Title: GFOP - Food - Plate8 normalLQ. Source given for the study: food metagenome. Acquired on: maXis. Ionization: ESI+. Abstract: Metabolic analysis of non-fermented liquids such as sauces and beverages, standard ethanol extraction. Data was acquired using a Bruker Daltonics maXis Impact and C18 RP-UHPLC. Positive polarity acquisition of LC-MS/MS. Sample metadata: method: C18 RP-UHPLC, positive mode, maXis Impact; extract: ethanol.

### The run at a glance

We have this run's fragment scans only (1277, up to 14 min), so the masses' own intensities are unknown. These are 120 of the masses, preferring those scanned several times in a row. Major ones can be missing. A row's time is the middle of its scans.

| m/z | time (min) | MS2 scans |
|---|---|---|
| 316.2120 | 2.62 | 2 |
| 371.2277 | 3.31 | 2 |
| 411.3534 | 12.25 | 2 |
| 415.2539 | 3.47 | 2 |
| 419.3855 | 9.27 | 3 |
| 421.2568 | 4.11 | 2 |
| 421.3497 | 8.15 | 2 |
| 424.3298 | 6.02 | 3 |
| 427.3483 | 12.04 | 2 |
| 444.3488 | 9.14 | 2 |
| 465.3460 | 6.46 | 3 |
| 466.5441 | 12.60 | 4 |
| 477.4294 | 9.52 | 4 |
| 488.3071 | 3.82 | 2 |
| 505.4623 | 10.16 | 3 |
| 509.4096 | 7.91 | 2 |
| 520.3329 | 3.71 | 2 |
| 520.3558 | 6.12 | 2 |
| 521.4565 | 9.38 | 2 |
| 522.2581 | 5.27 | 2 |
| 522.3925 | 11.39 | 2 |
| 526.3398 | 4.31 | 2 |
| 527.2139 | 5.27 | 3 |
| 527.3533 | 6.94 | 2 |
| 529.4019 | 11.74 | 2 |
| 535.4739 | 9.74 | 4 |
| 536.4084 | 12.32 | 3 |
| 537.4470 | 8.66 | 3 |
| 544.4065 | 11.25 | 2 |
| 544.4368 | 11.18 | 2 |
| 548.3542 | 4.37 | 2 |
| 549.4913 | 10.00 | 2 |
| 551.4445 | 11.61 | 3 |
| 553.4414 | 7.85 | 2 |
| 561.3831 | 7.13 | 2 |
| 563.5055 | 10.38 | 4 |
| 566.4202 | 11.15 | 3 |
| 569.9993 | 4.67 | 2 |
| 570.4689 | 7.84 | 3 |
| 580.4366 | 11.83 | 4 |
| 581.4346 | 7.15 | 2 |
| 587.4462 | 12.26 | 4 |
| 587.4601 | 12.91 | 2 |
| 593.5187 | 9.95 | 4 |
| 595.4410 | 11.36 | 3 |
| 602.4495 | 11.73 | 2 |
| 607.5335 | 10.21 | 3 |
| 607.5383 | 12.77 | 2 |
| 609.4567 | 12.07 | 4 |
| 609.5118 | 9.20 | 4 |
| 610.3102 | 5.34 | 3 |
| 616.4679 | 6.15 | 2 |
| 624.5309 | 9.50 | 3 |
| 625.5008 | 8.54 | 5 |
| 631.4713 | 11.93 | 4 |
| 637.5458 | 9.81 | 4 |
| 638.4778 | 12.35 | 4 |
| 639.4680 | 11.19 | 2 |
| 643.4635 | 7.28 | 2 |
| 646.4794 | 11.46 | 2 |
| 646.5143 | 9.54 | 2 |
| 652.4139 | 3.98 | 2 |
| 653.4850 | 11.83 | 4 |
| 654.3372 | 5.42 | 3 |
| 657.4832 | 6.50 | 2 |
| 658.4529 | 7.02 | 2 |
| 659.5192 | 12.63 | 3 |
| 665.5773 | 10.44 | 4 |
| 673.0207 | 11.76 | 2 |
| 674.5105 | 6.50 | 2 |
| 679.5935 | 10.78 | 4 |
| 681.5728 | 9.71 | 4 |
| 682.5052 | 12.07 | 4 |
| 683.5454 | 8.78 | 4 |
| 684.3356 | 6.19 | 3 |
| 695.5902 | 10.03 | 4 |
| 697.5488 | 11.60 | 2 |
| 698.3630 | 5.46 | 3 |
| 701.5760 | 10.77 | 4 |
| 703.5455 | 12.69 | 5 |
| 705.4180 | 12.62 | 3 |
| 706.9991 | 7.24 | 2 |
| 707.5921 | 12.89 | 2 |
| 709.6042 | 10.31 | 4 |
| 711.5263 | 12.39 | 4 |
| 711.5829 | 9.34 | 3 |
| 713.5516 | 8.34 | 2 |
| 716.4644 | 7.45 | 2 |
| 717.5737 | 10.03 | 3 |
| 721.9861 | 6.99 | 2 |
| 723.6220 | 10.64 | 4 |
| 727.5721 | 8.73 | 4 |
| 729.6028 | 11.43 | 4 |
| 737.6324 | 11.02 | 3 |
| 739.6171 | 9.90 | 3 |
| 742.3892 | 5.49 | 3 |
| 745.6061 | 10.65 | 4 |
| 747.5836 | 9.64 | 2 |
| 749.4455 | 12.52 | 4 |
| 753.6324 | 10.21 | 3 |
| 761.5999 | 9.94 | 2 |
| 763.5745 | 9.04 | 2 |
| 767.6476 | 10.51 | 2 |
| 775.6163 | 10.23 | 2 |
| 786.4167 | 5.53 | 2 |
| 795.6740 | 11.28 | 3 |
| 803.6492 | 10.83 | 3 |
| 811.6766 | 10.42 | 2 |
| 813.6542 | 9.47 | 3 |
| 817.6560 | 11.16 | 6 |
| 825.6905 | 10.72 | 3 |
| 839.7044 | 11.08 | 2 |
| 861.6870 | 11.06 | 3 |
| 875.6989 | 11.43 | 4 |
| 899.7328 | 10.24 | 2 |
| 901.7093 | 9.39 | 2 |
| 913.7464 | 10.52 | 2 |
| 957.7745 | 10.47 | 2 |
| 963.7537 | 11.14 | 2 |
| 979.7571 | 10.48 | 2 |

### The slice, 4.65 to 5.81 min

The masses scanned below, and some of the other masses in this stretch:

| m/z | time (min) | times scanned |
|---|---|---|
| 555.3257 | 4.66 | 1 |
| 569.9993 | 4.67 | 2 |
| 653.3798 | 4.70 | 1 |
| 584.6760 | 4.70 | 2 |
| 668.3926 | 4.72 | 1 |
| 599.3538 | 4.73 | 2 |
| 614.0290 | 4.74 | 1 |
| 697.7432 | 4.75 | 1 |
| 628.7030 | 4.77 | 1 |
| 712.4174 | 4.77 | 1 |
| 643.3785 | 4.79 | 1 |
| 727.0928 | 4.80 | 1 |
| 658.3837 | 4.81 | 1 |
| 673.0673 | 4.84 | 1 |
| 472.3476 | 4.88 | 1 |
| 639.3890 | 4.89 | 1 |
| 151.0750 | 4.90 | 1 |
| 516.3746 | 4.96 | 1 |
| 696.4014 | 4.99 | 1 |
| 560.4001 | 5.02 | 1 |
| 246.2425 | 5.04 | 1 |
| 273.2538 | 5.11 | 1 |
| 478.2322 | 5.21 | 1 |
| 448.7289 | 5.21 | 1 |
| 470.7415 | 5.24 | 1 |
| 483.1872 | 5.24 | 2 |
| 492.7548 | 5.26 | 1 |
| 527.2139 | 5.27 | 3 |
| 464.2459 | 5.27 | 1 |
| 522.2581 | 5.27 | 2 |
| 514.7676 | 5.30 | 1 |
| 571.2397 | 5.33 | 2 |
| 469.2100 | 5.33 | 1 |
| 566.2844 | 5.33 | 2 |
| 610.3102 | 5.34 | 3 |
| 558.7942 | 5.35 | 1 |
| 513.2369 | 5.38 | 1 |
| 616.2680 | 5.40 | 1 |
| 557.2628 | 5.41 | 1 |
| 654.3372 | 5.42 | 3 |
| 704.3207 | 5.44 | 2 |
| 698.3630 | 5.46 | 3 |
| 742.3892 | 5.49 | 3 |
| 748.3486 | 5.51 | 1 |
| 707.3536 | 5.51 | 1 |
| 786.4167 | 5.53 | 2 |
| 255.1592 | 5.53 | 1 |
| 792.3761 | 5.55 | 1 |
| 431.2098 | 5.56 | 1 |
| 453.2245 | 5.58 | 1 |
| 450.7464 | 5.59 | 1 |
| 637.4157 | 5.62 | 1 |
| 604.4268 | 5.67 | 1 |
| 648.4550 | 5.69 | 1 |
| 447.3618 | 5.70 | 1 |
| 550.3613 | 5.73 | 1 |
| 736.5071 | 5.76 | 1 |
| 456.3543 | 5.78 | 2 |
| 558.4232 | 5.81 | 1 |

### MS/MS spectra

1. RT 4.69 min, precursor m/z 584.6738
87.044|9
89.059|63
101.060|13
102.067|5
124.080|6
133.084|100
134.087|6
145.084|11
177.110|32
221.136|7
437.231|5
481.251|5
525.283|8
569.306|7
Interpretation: By mass alone: 89.059 C4H9O2+, 87.044 C4H7O2+. Often a marker: 89.059 (polyethylene glycol unit); isomers are possible. No formula scored well. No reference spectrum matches.

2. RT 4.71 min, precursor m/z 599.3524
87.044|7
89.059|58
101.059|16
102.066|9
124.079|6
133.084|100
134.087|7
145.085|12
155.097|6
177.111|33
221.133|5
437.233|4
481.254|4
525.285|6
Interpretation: By mass alone: 102.066 C3H8N3O+, 89.059 C4H9O2+, 87.044 C4H7O2+. Often a marker: 89.059 (polyethylene glycol unit); isomers are possible. No formula scored well. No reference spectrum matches.

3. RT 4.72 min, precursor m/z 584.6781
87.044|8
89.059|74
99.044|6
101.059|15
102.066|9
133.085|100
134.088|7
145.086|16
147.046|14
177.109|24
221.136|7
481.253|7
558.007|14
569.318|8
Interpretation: By mass alone: 102.066 C3H8N3O+, 89.059 C4H9O2+, 87.044 C4H7O2+. Often a marker: 89.059 (polyethylene glycol unit); isomers are possible. No formula scored well. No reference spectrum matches.

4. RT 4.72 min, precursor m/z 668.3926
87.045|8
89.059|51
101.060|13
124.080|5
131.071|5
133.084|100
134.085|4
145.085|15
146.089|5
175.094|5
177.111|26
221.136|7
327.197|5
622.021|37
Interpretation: By mass alone: 101.060 C5H9O2+, 89.059 C4H9O2+, 87.045 C4H7O2+. Often a marker: 89.059 (polyethylene glycol unit); isomers are possible. No formula scored well. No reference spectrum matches.

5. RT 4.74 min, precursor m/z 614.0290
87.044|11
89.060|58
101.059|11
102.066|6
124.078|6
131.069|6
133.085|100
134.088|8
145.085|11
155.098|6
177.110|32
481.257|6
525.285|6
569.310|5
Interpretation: By mass alone: 89.060 C4H9O2+, 87.044 C4H7O2+. Often a marker: 89.060 (polyethylene glycol unit); isomers are possible. No formula scored well. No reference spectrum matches.

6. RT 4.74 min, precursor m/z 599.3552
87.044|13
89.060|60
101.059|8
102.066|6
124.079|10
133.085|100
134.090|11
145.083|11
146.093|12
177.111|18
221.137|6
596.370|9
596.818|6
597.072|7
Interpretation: By mass alone: 102.066 C3H8N3O+, 89.060 C4H9O2+, 87.044 C4H7O2+. Often a marker: 89.060 (polyethylene glycol unit); isomers are possible. No formula scored well. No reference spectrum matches.

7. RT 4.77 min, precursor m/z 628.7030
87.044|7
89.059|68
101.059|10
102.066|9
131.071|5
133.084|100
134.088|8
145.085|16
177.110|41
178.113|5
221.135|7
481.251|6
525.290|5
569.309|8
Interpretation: By mass alone: 131.071 C6H11O3+, 102.066 C3H8N3O+, 89.059 C4H9O2+, 87.044 C4H7O2+. Often a marker: 89.059 (polyethylene glycol unit); isomers are possible. No formula scored well. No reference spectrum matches.

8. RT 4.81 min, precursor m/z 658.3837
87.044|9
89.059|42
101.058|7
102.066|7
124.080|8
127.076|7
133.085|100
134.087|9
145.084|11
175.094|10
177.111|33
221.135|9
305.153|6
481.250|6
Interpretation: By mass alone: 127.076 C7H11O2+, 89.059 C4H9O2+, 87.044 C4H7O2+. Often a marker: 89.059 (polyethylene glycol unit); isomers are possible. No formula scored well. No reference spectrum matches.

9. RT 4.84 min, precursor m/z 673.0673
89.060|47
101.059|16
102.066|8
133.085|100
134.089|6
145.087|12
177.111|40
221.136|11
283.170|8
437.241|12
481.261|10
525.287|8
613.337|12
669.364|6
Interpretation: By mass alone: 102.066 C3H8N3O+, 89.060 C4H9O2+. Often a marker: 89.060 (polyethylene glycol unit); isomers are possible. No formula scored well. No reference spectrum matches.

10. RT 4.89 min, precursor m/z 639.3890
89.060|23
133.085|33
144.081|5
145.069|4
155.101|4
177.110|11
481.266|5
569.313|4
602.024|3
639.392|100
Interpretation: By mass alone: 144.081 C10H10N+, 89.060 C4H9O2+. Often a marker: 89.060 (polyethylene glycol unit); isomers are possible. No formula scored well. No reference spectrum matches.

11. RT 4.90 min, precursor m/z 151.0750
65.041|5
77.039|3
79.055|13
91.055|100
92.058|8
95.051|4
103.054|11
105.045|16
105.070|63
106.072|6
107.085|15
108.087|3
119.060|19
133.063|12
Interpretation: Fragment formulas: 107.085 C8H11+, 105.070 C8H9+, 91.055 C7H7+, 79.055 C6H7+. Ion C9H11O2+, likely [M+H]+ of C9H10O2; structure open.
Chance of each structure for C9H10O2 [M+H]+: 3,5-dimethylbenzoic acid, Cc1cc(C)cc(C(=O)O)c1 (12%); 3,4-Dimethylbenzoic acid, Cc1ccc(C(=O)O)cc1C (5%); 2,4-dimethylbenzoic acid, Cc1ccc(C(=O)O)c(C)c1 (4%); something else (79%)

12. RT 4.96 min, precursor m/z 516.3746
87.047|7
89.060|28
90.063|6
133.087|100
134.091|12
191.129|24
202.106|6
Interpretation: Peaks explained: 191.129 C9H19O4+, 89.060 C4H9O2+. Best ion formula, uncertain: C24H54NO10+.
Chance of each structure for C24H50O10 [M+NH4]+: CC(CO)OCC(C)OCC(C)OCC(C)OCC(C)OCC(C)OCCOCCOCCO (in silico) (15%); something else (85%)

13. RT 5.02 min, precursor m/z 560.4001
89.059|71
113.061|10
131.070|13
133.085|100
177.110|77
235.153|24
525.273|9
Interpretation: Fragment formulas: 235.153 C11H23O5+, 131.070 C6H11O3+, 89.059 C4H9O2+. Ion C26H58NO11+, likely [M+NH4]+ of C26H54O11; structure open.
Chance of each structure for C26H54O11 [M+NH4]+: CC(CO)OCC(C)OCC(C)OCC(C)OCC(C)OCC(C)OCCOCCOCCOCCO (in silico) (12%); CC(O)COC(C)COC(C)COC(C)COC(C)COC(C)COCCOCCOCCOCCO (in silico) (4%); something else (84%)

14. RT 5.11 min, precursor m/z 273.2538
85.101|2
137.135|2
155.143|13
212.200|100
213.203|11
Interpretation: Ion formula C15H33N2O2+; adduct and structure open.

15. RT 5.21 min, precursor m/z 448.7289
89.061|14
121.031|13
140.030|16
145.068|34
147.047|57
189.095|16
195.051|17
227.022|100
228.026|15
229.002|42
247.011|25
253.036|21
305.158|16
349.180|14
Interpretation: By mass alone: 89.061 C4H9O2+. No formula scored well. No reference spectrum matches.

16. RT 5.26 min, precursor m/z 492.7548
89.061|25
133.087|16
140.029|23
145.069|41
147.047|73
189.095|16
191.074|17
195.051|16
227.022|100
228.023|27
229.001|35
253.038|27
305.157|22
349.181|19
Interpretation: By mass alone: 89.061 C4H9O2+. Often a marker: 89.061 (polyethylene glycol unit); isomers are possible. No formula scored well. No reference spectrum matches.

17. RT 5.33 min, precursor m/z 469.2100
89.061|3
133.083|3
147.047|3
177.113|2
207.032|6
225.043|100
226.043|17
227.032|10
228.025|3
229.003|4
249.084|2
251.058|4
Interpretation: Best ion formula, uncertain: C24H29N4O6+. This spectrum alone may not be enough to confirm it.
Chance of each structure for C24H28N4O6 [M+H]+: CC(O)C(NC(=O)C(N)Cc1c[nH]c2ccccc12)C(=O)NC(Cc1ccc(O)cc1)C(=O)O (33%); something else (67%)

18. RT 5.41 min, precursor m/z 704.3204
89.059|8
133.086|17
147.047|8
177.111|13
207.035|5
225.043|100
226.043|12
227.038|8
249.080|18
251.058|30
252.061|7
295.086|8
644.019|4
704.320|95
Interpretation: Reads as siloxane background ion.

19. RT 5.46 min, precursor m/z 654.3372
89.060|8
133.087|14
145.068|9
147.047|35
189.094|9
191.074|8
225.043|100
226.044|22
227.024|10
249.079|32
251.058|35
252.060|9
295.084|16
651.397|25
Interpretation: By mass alone: 89.060 C4H9O2+. No formula scored well. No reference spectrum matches.

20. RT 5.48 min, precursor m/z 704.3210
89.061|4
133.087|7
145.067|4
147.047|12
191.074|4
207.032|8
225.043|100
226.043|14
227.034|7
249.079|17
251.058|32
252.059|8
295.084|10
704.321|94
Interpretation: Reads as siloxane background ion.

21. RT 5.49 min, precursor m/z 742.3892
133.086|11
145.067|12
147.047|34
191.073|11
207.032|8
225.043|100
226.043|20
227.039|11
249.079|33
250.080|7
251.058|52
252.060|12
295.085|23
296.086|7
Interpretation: No formula scored well. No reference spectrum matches.

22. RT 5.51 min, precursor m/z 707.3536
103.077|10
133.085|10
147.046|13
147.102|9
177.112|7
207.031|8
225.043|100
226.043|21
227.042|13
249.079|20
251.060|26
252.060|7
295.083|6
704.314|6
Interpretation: Reads as siloxane background ion.

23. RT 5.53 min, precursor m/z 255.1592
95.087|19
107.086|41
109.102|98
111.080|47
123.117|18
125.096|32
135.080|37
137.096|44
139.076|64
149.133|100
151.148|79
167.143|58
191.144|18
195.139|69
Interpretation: Assigned ions: 151.148 C11H19+, 149.133 C11H17+, 109.102 C8H13+. Ion formula C14H23O4+; adduct and structure open.

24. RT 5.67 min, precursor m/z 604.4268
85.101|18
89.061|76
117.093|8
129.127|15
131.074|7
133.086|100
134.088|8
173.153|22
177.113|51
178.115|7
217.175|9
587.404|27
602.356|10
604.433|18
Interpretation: Peaks explained: 587.404 C28H59O12+, 173.153 C10H21O2+, 89.061 C4H9O2+. Ion C28H62NO12+, likely [M+NH4]+ of C28H58O12; structure open. Likely class: Organooxygen compounds.
Chance of each structure for C28H58O12 [M+NH4]+: CCCCCCOCCOCCOCCOCCOCCOCCOCCOCCOCCOCCOCCO (49%); CCC(C)CCOCCOCCOCCOCCOCCOCCOCCOCCOCCOCCOCCO (in silico) (4%); something else (47%)

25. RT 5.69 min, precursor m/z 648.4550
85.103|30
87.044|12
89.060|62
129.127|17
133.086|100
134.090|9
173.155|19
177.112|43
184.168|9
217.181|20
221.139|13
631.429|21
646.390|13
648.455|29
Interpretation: Ion C30H66NO13+, likely [M+NH4]+ of C30H62O13; structure open.
Chance of each structure for C30H62O13 [M+NH4]+: CCCCCCOCCOCCOCCOCCOCCOCCOCCOCCOCCOCCOCCOCCO (53%); CCC(C)CCOCCOCCOCCOCCOCCOCCOCCOCCOCCOCCOCCOCCO (in silico) (3%); something else (44%)

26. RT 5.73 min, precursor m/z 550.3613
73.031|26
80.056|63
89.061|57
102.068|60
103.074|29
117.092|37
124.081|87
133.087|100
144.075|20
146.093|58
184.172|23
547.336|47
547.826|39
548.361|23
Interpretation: By mass alone: 117.092 C6H13O2+. No formula scored well. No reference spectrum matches.

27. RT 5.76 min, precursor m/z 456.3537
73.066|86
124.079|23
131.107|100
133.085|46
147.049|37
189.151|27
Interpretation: By mass alone: 131.107 C7H15O2+, 73.066 C4H9O+. No formula scored well. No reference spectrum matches.

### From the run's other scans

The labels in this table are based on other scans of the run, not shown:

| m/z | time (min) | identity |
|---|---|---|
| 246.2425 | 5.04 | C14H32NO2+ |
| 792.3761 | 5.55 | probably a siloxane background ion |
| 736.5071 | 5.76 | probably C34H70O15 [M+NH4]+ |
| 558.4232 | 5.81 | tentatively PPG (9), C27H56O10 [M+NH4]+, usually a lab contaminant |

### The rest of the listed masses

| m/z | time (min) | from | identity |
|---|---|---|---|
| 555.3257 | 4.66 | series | probably an ethoxylated polymer, in a series with steps of C2H4O |
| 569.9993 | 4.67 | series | probably an ethoxylated polymer, in a series with steps of C2H4O |
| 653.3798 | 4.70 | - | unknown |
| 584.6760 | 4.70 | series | probably an ethoxylated polymer, in a series with steps of C2H4O |
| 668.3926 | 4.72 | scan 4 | unknown |
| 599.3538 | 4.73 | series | probably an ethoxylated polymer, in a series with steps of C2H4O |
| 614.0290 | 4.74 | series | probably an ethoxylated polymer, in a series with steps of C2H4O |
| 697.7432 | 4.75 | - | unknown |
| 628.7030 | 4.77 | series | probably an ethoxylated polymer, in a series with steps of C2H4O |
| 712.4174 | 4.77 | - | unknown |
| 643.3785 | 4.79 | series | probably an ethoxylated polymer, in a series with steps of C2H4O |
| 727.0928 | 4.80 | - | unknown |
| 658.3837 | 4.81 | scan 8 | unknown |
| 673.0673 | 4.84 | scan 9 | unknown |
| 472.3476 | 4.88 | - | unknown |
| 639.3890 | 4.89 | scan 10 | unknown |
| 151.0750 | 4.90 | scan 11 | probably C9H10O2 [M+H]+ |
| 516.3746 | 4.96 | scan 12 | tentatively C24H54NO10+ |
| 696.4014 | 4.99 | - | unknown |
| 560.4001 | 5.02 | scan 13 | probably C26H54O11 [M+NH4]+ |
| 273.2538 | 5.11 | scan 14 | C15H33N2O2+ |
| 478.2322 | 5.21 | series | probably an ethoxylated polymer, in a series with steps of C2H4O |
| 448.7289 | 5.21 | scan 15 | unknown |
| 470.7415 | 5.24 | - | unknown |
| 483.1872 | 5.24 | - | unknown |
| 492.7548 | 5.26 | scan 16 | unknown |
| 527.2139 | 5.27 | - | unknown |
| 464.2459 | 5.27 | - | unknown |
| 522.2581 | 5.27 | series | probably an ethoxylated polymer, in a series with steps of C2H4O |
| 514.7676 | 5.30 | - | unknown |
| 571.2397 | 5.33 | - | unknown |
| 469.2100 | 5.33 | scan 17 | tentatively C24H29N4O6+ |
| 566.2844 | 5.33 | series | probably an ethoxylated polymer, in a series with steps of C2H4O |
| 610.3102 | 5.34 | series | probably an ethoxylated polymer, in a series with steps of C2H4O |
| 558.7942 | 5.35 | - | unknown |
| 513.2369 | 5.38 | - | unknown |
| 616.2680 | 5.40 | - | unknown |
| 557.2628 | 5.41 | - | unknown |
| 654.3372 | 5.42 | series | probably an ethoxylated polymer, in a series with steps of C2H4O |
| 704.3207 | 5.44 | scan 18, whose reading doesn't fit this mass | unknown |
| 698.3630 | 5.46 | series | probably an ethoxylated polymer, in a series with steps of C2H4O |
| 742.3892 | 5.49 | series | probably an ethoxylated polymer, in a series with steps of C2H4O |
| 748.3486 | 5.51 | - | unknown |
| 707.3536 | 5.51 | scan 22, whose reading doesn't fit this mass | unknown |
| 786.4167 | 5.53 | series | probably an ethoxylated polymer, in a series with steps of C2H4O |
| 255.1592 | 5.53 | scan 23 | C14H23O4+ |
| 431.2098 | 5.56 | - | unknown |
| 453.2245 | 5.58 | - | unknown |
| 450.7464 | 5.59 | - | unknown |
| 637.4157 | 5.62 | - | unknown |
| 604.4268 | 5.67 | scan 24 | probably C28H58O12 [M+NH4]+ |
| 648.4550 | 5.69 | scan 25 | probably C30H62O13 [M+NH4]+ |
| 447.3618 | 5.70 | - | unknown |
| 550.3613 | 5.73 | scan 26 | unknown |
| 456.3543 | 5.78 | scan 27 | unknown |